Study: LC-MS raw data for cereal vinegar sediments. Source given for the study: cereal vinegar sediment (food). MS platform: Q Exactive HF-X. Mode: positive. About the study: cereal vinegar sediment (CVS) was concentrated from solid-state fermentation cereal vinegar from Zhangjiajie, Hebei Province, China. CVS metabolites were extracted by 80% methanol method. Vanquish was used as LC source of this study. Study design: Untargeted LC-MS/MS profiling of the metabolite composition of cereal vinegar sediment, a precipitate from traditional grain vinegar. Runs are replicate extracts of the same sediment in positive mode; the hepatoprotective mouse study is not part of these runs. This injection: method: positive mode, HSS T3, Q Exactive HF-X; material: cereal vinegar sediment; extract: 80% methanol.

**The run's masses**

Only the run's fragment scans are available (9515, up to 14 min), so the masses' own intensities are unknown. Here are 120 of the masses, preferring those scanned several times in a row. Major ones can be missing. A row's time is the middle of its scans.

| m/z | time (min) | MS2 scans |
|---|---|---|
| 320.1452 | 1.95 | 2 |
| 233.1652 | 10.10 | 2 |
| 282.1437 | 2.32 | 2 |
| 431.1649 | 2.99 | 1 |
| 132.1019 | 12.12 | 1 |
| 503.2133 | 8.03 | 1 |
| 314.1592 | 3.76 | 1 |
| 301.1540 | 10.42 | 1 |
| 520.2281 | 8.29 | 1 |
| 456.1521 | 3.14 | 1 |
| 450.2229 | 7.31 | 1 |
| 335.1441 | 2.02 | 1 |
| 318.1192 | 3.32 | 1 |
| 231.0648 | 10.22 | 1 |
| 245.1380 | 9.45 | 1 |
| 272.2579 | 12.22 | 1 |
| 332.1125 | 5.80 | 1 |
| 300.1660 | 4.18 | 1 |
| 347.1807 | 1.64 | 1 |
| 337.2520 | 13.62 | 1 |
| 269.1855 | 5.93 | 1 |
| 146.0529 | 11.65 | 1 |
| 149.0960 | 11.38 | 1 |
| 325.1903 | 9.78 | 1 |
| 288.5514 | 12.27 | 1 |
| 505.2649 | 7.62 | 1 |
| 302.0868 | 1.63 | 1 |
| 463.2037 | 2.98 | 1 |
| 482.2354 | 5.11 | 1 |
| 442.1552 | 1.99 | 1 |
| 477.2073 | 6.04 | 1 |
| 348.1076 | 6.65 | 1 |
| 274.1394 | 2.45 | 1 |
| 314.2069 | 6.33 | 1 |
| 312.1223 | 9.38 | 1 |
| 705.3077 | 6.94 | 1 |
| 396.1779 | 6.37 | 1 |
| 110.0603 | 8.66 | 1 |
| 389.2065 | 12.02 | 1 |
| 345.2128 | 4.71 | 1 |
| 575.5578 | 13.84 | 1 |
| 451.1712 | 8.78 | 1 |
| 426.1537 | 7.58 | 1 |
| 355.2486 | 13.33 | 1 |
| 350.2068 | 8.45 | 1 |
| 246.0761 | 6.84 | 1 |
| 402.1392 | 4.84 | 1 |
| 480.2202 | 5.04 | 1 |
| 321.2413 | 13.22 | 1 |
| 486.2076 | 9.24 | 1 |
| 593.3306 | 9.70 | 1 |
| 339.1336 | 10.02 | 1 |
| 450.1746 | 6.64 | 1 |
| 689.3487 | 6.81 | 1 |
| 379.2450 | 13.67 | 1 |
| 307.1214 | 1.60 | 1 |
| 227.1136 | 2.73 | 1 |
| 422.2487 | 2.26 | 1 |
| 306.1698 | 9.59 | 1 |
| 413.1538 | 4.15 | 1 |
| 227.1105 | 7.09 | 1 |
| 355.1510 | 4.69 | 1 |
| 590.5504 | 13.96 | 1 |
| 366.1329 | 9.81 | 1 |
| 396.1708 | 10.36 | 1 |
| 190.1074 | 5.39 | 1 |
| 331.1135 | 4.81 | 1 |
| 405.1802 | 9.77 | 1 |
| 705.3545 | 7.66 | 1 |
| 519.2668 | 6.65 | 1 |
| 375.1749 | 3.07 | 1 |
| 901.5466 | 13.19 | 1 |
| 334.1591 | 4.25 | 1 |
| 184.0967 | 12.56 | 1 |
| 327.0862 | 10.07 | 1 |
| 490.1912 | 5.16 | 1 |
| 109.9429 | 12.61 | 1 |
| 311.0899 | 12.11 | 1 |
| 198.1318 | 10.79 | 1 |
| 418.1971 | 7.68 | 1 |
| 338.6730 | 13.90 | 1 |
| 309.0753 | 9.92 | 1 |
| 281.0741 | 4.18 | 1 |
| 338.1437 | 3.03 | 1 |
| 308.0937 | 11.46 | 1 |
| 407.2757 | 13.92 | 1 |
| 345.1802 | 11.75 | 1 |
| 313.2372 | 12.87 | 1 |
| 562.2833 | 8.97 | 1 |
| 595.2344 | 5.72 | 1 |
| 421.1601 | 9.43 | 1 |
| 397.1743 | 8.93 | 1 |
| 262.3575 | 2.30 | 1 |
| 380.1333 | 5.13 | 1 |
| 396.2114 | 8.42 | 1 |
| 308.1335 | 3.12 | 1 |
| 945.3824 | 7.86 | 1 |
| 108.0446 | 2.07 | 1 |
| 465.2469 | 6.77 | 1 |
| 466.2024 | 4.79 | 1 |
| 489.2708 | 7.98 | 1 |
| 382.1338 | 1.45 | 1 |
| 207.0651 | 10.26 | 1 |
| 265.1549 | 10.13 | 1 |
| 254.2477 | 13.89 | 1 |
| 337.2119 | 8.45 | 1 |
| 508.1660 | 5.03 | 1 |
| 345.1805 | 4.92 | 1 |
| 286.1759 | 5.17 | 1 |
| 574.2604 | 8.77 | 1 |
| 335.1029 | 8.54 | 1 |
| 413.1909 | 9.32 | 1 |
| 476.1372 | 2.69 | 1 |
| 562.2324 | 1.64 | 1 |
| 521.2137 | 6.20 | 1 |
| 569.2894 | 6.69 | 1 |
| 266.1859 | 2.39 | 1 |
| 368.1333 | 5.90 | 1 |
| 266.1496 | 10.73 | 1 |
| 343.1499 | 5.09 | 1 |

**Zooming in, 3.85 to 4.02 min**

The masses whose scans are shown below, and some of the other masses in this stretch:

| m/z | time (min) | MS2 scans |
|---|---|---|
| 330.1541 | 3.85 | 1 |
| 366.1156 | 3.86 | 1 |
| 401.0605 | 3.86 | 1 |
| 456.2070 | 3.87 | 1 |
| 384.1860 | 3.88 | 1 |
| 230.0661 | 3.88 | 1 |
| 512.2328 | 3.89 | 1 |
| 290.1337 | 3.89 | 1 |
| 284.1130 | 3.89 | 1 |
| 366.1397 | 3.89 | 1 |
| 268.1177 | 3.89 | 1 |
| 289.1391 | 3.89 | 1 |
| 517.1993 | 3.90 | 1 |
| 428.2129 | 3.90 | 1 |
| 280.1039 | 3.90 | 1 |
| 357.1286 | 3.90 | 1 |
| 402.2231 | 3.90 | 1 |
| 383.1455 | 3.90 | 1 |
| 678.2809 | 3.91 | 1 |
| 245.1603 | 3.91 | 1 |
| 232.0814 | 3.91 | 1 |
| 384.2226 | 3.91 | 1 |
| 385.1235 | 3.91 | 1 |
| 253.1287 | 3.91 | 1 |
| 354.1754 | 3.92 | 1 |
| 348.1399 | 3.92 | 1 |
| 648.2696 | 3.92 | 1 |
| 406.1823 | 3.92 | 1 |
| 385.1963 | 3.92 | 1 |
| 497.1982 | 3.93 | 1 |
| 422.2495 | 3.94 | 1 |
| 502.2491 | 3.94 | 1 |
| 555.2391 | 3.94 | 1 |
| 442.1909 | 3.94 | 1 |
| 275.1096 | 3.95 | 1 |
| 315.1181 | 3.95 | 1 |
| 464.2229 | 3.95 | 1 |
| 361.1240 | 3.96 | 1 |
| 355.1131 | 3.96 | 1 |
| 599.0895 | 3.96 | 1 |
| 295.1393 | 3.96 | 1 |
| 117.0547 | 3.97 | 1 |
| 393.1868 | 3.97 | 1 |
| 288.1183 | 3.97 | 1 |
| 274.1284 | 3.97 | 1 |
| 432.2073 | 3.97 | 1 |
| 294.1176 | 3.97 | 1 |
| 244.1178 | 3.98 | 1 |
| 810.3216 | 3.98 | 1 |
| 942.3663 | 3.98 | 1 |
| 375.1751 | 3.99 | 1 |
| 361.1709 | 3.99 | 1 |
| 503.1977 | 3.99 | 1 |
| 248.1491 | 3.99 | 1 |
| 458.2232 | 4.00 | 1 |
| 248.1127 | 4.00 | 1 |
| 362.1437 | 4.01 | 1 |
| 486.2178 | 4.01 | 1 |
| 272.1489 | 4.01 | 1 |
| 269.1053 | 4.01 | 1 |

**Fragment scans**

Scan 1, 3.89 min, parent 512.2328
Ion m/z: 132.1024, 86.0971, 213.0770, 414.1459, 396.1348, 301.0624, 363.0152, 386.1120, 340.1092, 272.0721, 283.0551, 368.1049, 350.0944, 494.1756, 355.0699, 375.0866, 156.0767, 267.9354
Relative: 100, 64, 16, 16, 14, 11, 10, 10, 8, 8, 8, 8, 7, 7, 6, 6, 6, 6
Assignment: Small ions: 132.1024 C6H14NO2+, 86.0971 C5H12N+.

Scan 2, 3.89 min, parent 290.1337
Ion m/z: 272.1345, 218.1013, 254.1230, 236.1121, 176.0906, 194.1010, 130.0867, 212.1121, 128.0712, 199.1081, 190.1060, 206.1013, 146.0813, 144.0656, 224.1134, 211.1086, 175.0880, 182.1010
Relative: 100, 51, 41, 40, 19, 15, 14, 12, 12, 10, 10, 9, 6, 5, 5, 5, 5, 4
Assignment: Small ions: 146.0813 C6H12NO3+, 144.0656 C6H10NO3+, 130.0867 C6H12NO2+, 128.0712 C6H10NO2+.

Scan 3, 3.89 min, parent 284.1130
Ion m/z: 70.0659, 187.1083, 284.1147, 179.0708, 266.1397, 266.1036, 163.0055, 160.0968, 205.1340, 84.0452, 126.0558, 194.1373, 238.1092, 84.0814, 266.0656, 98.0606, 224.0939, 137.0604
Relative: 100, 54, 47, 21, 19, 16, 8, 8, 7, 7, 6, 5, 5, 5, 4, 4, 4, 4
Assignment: Tentative composition C13H18NO6+.
Annotated peaks: m/z 284.1147 precursor; m/z 266.1036 C13H16NO5+; m/z 238.1092 C12H16NO4+; m/z 179.0708 C10H11O3+; m/z 160.0968 C7H14NO3+; m/z 137.0604 C8H9O2+; m/z 126.0558 C6H8NO2+; m/z 98.0606 C5H8NO+; m/z 84.0814 C5H10N+; m/z 84.0452 C4H6NO+; m/z 70.0659 C4H8N+

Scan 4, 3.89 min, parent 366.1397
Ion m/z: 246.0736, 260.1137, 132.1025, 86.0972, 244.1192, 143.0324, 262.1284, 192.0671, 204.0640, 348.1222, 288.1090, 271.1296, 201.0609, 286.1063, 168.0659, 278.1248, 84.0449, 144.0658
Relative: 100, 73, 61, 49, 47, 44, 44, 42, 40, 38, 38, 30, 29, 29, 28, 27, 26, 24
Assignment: Tentative composition C14H24NO10+.
Annotated peaks: m/z 288.1090 C12H18NO7+; m/z 286.1063 C13H18O7+•; m/z 278.1248 C11H20NO7+; m/z 260.1137 C11H18NO6+; m/z 246.0736 C10H14O7+•; m/z 244.1192 C11H18NO5+; m/z 201.0609 C5H13O8+; m/z 192.0671 C10H10NO3+; m/z 168.0659 C8H10NO3+; m/z 144.0658 C6H10NO3+; m/z 132.1025 C6H14NO2+; m/z 86.0972 C5H12N+; m/z 84.0449 C4H6NO+

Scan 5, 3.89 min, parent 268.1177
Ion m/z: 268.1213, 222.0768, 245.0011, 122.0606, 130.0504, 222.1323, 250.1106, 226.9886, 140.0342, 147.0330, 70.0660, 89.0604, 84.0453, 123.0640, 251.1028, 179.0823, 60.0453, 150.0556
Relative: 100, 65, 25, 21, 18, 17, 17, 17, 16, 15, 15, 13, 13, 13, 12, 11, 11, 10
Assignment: Losses from the precursor: C2H6O to 222.0768, C6H10O4 to 122.0606. Small ions: 140.0342 C6H6NO3+, 130.0504 C5H8NO3+, 122.0606 C7H8NO+, 89.0604 C4H9O2+, 84.0453 C4H6NO+, 70.0660 C4H8N+.

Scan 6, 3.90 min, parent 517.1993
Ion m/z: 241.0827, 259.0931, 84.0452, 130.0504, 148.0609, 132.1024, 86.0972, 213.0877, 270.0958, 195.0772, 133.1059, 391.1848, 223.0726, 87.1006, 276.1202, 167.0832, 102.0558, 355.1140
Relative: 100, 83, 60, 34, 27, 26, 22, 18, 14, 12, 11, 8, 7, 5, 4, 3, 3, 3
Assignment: Small ions: 132.1024 C6H14NO2+, 130.0504 C5H8NO3+, 86.0972 C5H12N+, 84.0452 C4H6NO+. Ranked ion formulas (unconfirmed): C26H33N2O7S+, score 0.21.

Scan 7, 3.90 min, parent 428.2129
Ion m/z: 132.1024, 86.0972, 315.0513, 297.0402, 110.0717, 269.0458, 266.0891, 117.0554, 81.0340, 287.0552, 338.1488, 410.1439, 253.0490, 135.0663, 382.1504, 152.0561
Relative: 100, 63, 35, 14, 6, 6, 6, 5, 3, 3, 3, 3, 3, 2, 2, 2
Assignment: Small ions: 132.1024 C6H14NO2+, 117.0554 C5H9O3+, 110.0717 C5H8N3+, 86.0972 C5H12N+.

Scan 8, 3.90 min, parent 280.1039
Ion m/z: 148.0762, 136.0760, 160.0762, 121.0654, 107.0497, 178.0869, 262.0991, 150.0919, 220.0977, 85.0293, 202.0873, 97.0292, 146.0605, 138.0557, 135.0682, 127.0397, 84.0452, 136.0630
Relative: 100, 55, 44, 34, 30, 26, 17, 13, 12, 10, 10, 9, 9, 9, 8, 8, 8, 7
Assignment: Tentative composition C11H14N5O4+. This spectrum alone may not be enough to confirm it.
Structure candidates for C11H13N5O4 [M+H]+, most likely first: decoyinine, C=C1OC(CO)(n2cnc3c(N)ncnc32)C(O)C1O: 20%; other: 80%
Annotated peaks: m/z 150.0919 C9H12NO+; m/z 148.0762 C9H10NO+; m/z 146.0605 C9H8NO+; m/z 138.0557 C7H8NO2+; m/z 136.0760 C8H10NO+; m/z 136.0630 C5H6N5+; m/z 127.0397 C6H7O3+; m/z 121.0654 C8H9O+; m/z 107.0497 C7H7O+; m/z 97.0292 C5H5O2+; m/z 85.0293 C4H5O2+; m/z 84.0452 C4H6NO+

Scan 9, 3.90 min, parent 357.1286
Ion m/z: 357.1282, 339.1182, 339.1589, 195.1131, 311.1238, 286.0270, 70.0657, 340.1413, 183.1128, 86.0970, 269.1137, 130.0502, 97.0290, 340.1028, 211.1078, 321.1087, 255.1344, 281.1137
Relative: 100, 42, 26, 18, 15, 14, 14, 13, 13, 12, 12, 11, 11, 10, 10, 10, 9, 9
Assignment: Losses from the precursor: NH3 to 340.1028, 2 H2O to 321.1087, CH2O2 to 311.1238. Small ions: 130.0502 C5H8NO3+, 97.0290 C5H5O2+, 86.0970 C5H12N+, 70.0657 C4H8N+.

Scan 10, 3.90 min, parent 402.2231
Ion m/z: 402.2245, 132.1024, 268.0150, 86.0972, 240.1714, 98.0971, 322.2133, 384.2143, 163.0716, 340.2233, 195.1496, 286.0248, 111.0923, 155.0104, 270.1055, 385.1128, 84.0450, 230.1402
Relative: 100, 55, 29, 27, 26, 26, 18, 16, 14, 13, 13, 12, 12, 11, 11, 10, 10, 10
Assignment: Tentative composition C18H32N3O7+.
Annotated peaks: m/z 402.2245 precursor; m/z 384.2143 C18H30N3O6+; m/z 340.2233 C17H30N3O4+; m/z 322.2133 C17H28N3O3+; m/z 240.1714 C12H22N3O2+; m/z 230.1402 C11H20NO4+; m/z 195.1496 C11H19N2O+; m/z 163.0716 C5H11N2O4+; m/z 155.0104 C5H3N2O4+; m/z 132.1024 C6H14NO2+; m/z 111.0923 C6H11N2+; m/z 98.0971 C6H12N+; m/z 86.0972 C5H12N+; m/z 84.0450 C4H6NO+

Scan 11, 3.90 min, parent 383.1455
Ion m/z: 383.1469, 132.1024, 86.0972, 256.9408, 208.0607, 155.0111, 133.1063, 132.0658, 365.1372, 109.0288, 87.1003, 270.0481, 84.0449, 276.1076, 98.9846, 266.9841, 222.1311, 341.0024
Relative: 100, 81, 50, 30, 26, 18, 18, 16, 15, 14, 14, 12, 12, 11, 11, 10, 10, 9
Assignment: Losses from the precursor: H2O to 365.1372. Small ions: 132.1024 C6H14NO2+, 132.0658 C5H10NO3+, 109.0288 C6H5O2+, 86.0972 C5H12N+, 84.0449 C4H6NO+.

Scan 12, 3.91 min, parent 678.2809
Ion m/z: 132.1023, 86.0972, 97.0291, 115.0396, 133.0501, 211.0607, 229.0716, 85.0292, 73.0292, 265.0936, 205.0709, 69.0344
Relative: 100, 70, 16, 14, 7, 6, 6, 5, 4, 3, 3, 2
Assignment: Ranked ion formulas (unconfirmed): C26H48NO19+, score 0.82. If C26H48NO19+: fragment formulas: 229.0716 C10H13O6+, 211.0607 C10H11O5+, 133.0501 C5H9O4+, 132.1023 C6H14NO2+, 115.0396 C5H7O3+, 97.0291 C5H5O2+, 86.0972 C5H12N+, 85.0292 C4H5O2+, 73.0292 C3H5O2+.

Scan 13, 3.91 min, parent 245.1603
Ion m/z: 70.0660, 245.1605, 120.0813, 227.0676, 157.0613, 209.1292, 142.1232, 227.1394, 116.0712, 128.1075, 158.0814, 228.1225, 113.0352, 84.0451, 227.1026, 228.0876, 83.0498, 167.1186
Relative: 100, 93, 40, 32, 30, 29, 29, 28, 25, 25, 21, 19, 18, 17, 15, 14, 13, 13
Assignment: Small ions: 167.1186 C9H15N2O+, 157.0613 C6H9N2O3+, 142.1232 C8H16NO+, 128.1075 C7H14NO+, 116.0712 C5H10NO2+, 113.0352 C4H5N2O2+, 84.0451 C4H6NO+, 70.0660 C4H8N+.

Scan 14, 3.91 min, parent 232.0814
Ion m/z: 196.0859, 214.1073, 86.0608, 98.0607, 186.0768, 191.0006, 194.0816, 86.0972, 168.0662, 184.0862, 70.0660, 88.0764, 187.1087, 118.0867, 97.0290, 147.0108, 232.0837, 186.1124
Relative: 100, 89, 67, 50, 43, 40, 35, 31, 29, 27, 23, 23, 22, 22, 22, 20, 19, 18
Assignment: Tentative composition C9H14NO6+.

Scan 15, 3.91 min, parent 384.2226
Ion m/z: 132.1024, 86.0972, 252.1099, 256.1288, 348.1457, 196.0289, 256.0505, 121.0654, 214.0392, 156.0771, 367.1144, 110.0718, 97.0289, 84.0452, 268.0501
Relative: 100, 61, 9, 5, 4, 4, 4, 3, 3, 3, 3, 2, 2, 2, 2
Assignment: Small ions: 132.1024 C6H14NO2+, 86.0972 C5H12N+. Ranked ion formulas (unconfirmed): C16H34NO9+, score 0.55.

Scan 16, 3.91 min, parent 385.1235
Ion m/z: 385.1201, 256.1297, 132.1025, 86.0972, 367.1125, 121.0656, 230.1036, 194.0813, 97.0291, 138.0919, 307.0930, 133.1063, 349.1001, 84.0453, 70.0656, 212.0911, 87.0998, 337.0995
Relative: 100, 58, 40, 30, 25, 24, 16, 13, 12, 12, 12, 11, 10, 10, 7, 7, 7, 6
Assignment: Small ions: 138.0919 C8H12NO+, 132.1025 C6H14NO2+, 121.0656 C8H9O+, 97.0291 C5H5O2+, 86.0972 C5H12N+, 84.0453 C4H6NO+, 70.0656 C4H8N+.

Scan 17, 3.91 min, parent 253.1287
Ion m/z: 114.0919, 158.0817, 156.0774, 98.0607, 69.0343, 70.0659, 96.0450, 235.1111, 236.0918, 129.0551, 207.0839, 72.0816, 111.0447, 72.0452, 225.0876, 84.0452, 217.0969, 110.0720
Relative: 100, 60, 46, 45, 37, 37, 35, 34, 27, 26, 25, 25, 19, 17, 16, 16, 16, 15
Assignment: Small ions: 158.0817 C7H12NO3+, 156.0774 C6H10N3O2+, 114.0919 C6H12NO+, 110.0720 C5H8N3+, 98.0607 C5H8NO+, 96.0450 C5H6NO+, 84.0452 C4H6NO+, 72.0816 C4H10N+, 72.0452 C3H6NO+, 70.0659 C4H8N+.

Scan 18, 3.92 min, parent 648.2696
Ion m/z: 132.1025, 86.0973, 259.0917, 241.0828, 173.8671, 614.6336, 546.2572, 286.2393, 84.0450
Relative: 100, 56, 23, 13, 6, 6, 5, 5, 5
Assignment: Small ions: 132.1025 C6H14NO2+, 86.0973 C5H12N+.

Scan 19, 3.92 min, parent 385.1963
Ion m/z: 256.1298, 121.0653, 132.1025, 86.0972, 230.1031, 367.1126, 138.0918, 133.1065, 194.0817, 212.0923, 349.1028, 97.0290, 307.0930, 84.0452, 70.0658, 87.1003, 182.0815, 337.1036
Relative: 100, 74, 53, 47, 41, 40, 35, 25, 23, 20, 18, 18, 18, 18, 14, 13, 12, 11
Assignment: Small ions: 138.0918 C8H12NO+, 132.1025 C6H14NO2+, 121.0653 C8H9O+, 97.0290 C5H5O2+, 86.0972 C5H12N+, 84.0452 C4H6NO+, 70.0658 C4H8N+.

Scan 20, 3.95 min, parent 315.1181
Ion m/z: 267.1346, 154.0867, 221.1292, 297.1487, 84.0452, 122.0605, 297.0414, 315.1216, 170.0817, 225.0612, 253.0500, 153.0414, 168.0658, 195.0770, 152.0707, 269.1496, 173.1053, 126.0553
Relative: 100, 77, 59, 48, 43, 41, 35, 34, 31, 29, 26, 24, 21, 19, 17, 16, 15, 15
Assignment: Tentative composition C13H19N2O7+. Likely class: Carboxylic acids and derivatives.
Annotated peaks: m/z 315.1216 precursor; m/z 195.0770 C9H11N2O3+; m/z 170.0817 C8H12NO3+; m/z 168.0658 C8H10NO3+; m/z 154.0867 C8H12NO2+; m/z 152.0707 C8H10NO2+; m/z 126.0553 C6H8NO2+; m/z 122.0605 C7H8NO+; m/z 84.0452 C4H6NO+

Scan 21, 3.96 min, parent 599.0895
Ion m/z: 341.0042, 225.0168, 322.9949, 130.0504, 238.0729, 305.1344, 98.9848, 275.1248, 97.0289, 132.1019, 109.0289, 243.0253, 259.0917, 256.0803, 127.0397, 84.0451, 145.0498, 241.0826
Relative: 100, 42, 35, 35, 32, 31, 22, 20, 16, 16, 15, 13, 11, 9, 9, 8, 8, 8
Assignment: Small ions: 130.0504 C5H8NO3+, 127.0397 C6H7O3+, 109.0289 C6H5O2+, 97.0289 C5H5O2+, 84.0451 C4H6NO+.

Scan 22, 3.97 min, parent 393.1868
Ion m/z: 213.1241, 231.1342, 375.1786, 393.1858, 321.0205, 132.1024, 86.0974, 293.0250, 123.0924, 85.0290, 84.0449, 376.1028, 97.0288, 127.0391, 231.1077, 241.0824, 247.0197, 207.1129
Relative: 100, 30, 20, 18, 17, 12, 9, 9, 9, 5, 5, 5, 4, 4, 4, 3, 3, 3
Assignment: C16H29N2O9+; most likely C16H28N2O9 as [M+H]+. No structure assigned.
Annotated peaks: m/z 393.1858 precursor; m/z 375.1786 C16H27N2O8+; m/z 231.1342 C10H19N2O4+; m/z 213.1241 C10H17N2O3+; m/z 132.1024 C6H14NO2+; m/z 127.0391 C6H7O3+; m/z 123.0924 C7H11N2+; m/z 97.0288 C5H5O2+; m/z 86.0974 C5H12N+; m/z 85.0290 C4H5O2+; m/z 84.0449 C4H6NO+

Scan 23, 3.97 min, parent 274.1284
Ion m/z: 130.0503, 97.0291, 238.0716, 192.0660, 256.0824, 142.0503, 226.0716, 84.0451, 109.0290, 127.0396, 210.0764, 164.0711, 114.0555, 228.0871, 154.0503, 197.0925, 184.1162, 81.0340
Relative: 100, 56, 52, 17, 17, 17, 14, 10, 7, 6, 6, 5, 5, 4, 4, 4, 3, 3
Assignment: Tentative composition C12H20NO6+.
Annotated peaks: m/z 228.0871 C10H14NO5+; m/z 226.0716 C10H12NO5+; m/z 210.0764 C10H12NO4+; m/z 192.0660 C10H10NO3+; m/z 164.0711 C9H10NO2+; m/z 154.0503 C7H8NO3+; m/z 142.0503 C6H8NO3+; m/z 130.0503 C5H8NO3+; m/z 127.0396 C6H7O3+; m/z 114.0555 C5H8NO2+; m/z 109.0290 C6H5O2+; m/z 97.0291 C5H5O2+; m/z 84.0451 C4H6NO+

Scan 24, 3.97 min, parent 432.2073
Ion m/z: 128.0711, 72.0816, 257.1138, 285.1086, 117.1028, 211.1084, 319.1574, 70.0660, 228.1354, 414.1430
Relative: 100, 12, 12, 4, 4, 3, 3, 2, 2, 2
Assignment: Small ions: 128.0711 C6H10NO2+, 72.0816 C4H10N+.

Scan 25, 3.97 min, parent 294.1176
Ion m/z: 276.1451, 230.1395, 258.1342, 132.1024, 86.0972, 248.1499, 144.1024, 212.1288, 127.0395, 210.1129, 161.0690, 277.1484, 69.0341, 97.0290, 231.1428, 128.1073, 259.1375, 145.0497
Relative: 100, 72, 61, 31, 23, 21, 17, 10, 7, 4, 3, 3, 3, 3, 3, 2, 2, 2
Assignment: Tentative composition C11H20NO8+. Some main peaks are unassigned, so the spectrum may be mixed.

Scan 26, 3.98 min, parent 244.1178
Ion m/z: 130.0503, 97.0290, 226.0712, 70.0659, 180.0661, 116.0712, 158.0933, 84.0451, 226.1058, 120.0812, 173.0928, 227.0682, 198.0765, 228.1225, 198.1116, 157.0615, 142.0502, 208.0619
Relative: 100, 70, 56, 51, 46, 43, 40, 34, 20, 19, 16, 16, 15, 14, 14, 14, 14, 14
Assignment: Losses from the precursor: C2H6O to 198.0765. Small ions: 173.0928 C7H13N2O3+, 142.0502 C6H8NO3+, 130.0503 C5H8NO3+, 120.0812 C8H10N+, 116.0712 C5H10NO2+, 97.0290 C5H5O2+, 84.0451 C4H6NO+, 70.0659 C4H8N+.

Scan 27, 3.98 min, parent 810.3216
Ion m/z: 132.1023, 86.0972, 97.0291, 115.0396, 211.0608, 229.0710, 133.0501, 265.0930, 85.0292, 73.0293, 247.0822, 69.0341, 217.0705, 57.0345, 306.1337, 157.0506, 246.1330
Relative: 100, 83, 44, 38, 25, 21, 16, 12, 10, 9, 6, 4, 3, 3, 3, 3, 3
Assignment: Small ions: 133.0501 C5H9O4+, 132.1023 C6H14NO2+, 115.0396 C5H7O3+, 97.0291 C5H5O2+, 86.0972 C5H12N+, 85.0292 C4H5O2+, 73.0293 C3H5O2+.

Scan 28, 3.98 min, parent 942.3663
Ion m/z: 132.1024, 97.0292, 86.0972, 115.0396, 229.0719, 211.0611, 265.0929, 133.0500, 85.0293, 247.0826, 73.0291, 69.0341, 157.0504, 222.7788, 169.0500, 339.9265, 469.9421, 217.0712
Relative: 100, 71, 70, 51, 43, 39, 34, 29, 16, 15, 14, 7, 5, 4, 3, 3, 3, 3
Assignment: Small ions: 133.0500 C5H9O4+, 132.1024 C6H14NO2+, 115.0396 C5H7O3+, 97.0292 C5H5O2+, 86.0972 C5H12N+, 85.0293 C4H5O2+, 73.0291 C3H5O2+, 69.0341 C4H5O+.

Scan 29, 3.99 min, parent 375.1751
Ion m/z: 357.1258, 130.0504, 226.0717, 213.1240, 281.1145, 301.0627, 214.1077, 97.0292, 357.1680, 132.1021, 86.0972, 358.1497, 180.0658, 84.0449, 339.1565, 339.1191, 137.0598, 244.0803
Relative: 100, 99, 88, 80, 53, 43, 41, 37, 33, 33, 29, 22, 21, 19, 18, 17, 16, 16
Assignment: Tentative composition C16H27N2O8+.
Annotated peaks: m/z 357.1680 C16H25N2O7+; m/z 339.1565 C16H23N2O6+; m/z 281.1145 C13H17N2O5+; m/z 226.0717 C10H12NO5+; m/z 214.1077 C10H16NO4+; m/z 213.1240 C10H17N2O3+; m/z 180.0658 C9H10NO3+; m/z 137.0598 C8H9O2+; m/z 132.1021 C6H14NO2+; m/z 130.0504 C5H8NO3+; m/z 97.0292 C5H5O2+; m/z 86.0972 C5H12N+; m/z 84.0449 C4H6NO+

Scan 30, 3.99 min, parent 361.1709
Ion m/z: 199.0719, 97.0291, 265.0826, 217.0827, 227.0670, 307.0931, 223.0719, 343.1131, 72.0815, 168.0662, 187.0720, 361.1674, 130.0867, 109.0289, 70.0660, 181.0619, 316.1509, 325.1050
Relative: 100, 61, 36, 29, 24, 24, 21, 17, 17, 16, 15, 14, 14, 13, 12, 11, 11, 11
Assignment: Losses from the precursor: CH3NO to 316.1509. Small ions: 168.0662 C8H10NO3+, 130.0867 C6H12NO2+, 109.0289 C6H5O2+, 97.0291 C5H5O2+, 72.0815 C4H10N+, 70.0660 C4H8N+.

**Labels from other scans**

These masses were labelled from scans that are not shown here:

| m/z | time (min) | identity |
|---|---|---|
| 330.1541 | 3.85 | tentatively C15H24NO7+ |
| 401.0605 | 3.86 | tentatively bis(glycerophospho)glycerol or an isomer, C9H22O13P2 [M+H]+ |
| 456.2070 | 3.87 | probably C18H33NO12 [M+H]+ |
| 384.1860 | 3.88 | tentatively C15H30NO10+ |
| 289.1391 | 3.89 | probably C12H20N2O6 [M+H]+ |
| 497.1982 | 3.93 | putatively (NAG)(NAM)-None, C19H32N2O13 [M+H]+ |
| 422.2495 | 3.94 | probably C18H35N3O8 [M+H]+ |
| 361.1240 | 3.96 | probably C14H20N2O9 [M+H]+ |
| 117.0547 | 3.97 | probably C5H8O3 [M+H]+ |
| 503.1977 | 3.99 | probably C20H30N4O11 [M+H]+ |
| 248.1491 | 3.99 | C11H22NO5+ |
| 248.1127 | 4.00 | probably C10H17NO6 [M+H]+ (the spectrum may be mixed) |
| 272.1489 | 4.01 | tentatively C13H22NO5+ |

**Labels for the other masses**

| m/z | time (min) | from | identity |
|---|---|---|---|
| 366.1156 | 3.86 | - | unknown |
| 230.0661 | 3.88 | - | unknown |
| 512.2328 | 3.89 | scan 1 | unknown |
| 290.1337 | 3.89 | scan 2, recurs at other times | unknown (perhaps background, or a peak's tail) |
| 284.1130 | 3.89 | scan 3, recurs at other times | tentatively C13H18NO6+ (perhaps background, or a peak's tail) |
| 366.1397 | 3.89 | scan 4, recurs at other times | tentatively C14H24NO10+ (perhaps background, or a peak's tail) |
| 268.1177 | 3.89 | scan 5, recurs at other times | unknown (perhaps background, or a peak's tail) |
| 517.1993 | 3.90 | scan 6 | unknown |
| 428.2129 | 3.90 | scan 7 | unknown |
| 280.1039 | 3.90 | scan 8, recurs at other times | tentatively C11H14N5O4+ (perhaps background, or a peak's tail) |
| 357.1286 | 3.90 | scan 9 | unknown |
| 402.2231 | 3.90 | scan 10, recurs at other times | tentatively C18H32N3O7+ (perhaps background, or a peak's tail) |
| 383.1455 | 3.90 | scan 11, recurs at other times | unknown (perhaps background, or a peak's tail) |
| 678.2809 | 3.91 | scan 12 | unknown |
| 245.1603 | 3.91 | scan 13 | unknown |
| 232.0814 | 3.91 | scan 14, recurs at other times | tentatively C9H14NO6+ (perhaps background, or a peak's tail) |
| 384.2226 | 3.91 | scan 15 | unknown |
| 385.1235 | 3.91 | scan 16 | unknown |
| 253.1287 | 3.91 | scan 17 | unknown |
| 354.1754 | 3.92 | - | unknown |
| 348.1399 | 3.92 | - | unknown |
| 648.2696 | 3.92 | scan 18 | unknown |
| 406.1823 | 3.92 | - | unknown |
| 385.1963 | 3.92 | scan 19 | unknown |
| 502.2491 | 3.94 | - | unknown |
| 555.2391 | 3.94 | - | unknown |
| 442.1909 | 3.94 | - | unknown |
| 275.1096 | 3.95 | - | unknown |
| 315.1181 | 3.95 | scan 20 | tentatively C13H19N2O7+ |
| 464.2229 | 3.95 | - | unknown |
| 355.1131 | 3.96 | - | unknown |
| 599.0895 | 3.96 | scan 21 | unknown |
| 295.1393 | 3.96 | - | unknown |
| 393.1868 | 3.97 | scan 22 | probably C16H28N2O9 [M+H]+ |
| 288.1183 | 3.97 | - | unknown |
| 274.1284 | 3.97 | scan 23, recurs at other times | tentatively C12H20NO6+ (perhaps background, or a peak's tail) |
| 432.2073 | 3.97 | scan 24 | unknown |
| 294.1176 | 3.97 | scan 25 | tentatively C11H20NO8+ (the spectrum may be mixed) |
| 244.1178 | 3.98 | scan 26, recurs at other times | unknown (perhaps background, or a peak's tail) |
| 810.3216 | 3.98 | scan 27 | unknown |
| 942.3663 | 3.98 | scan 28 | unknown |
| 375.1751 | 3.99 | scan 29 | tentatively C16H27N2O8+ |
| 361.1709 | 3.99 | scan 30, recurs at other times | unknown (perhaps background, or a peak's tail) |
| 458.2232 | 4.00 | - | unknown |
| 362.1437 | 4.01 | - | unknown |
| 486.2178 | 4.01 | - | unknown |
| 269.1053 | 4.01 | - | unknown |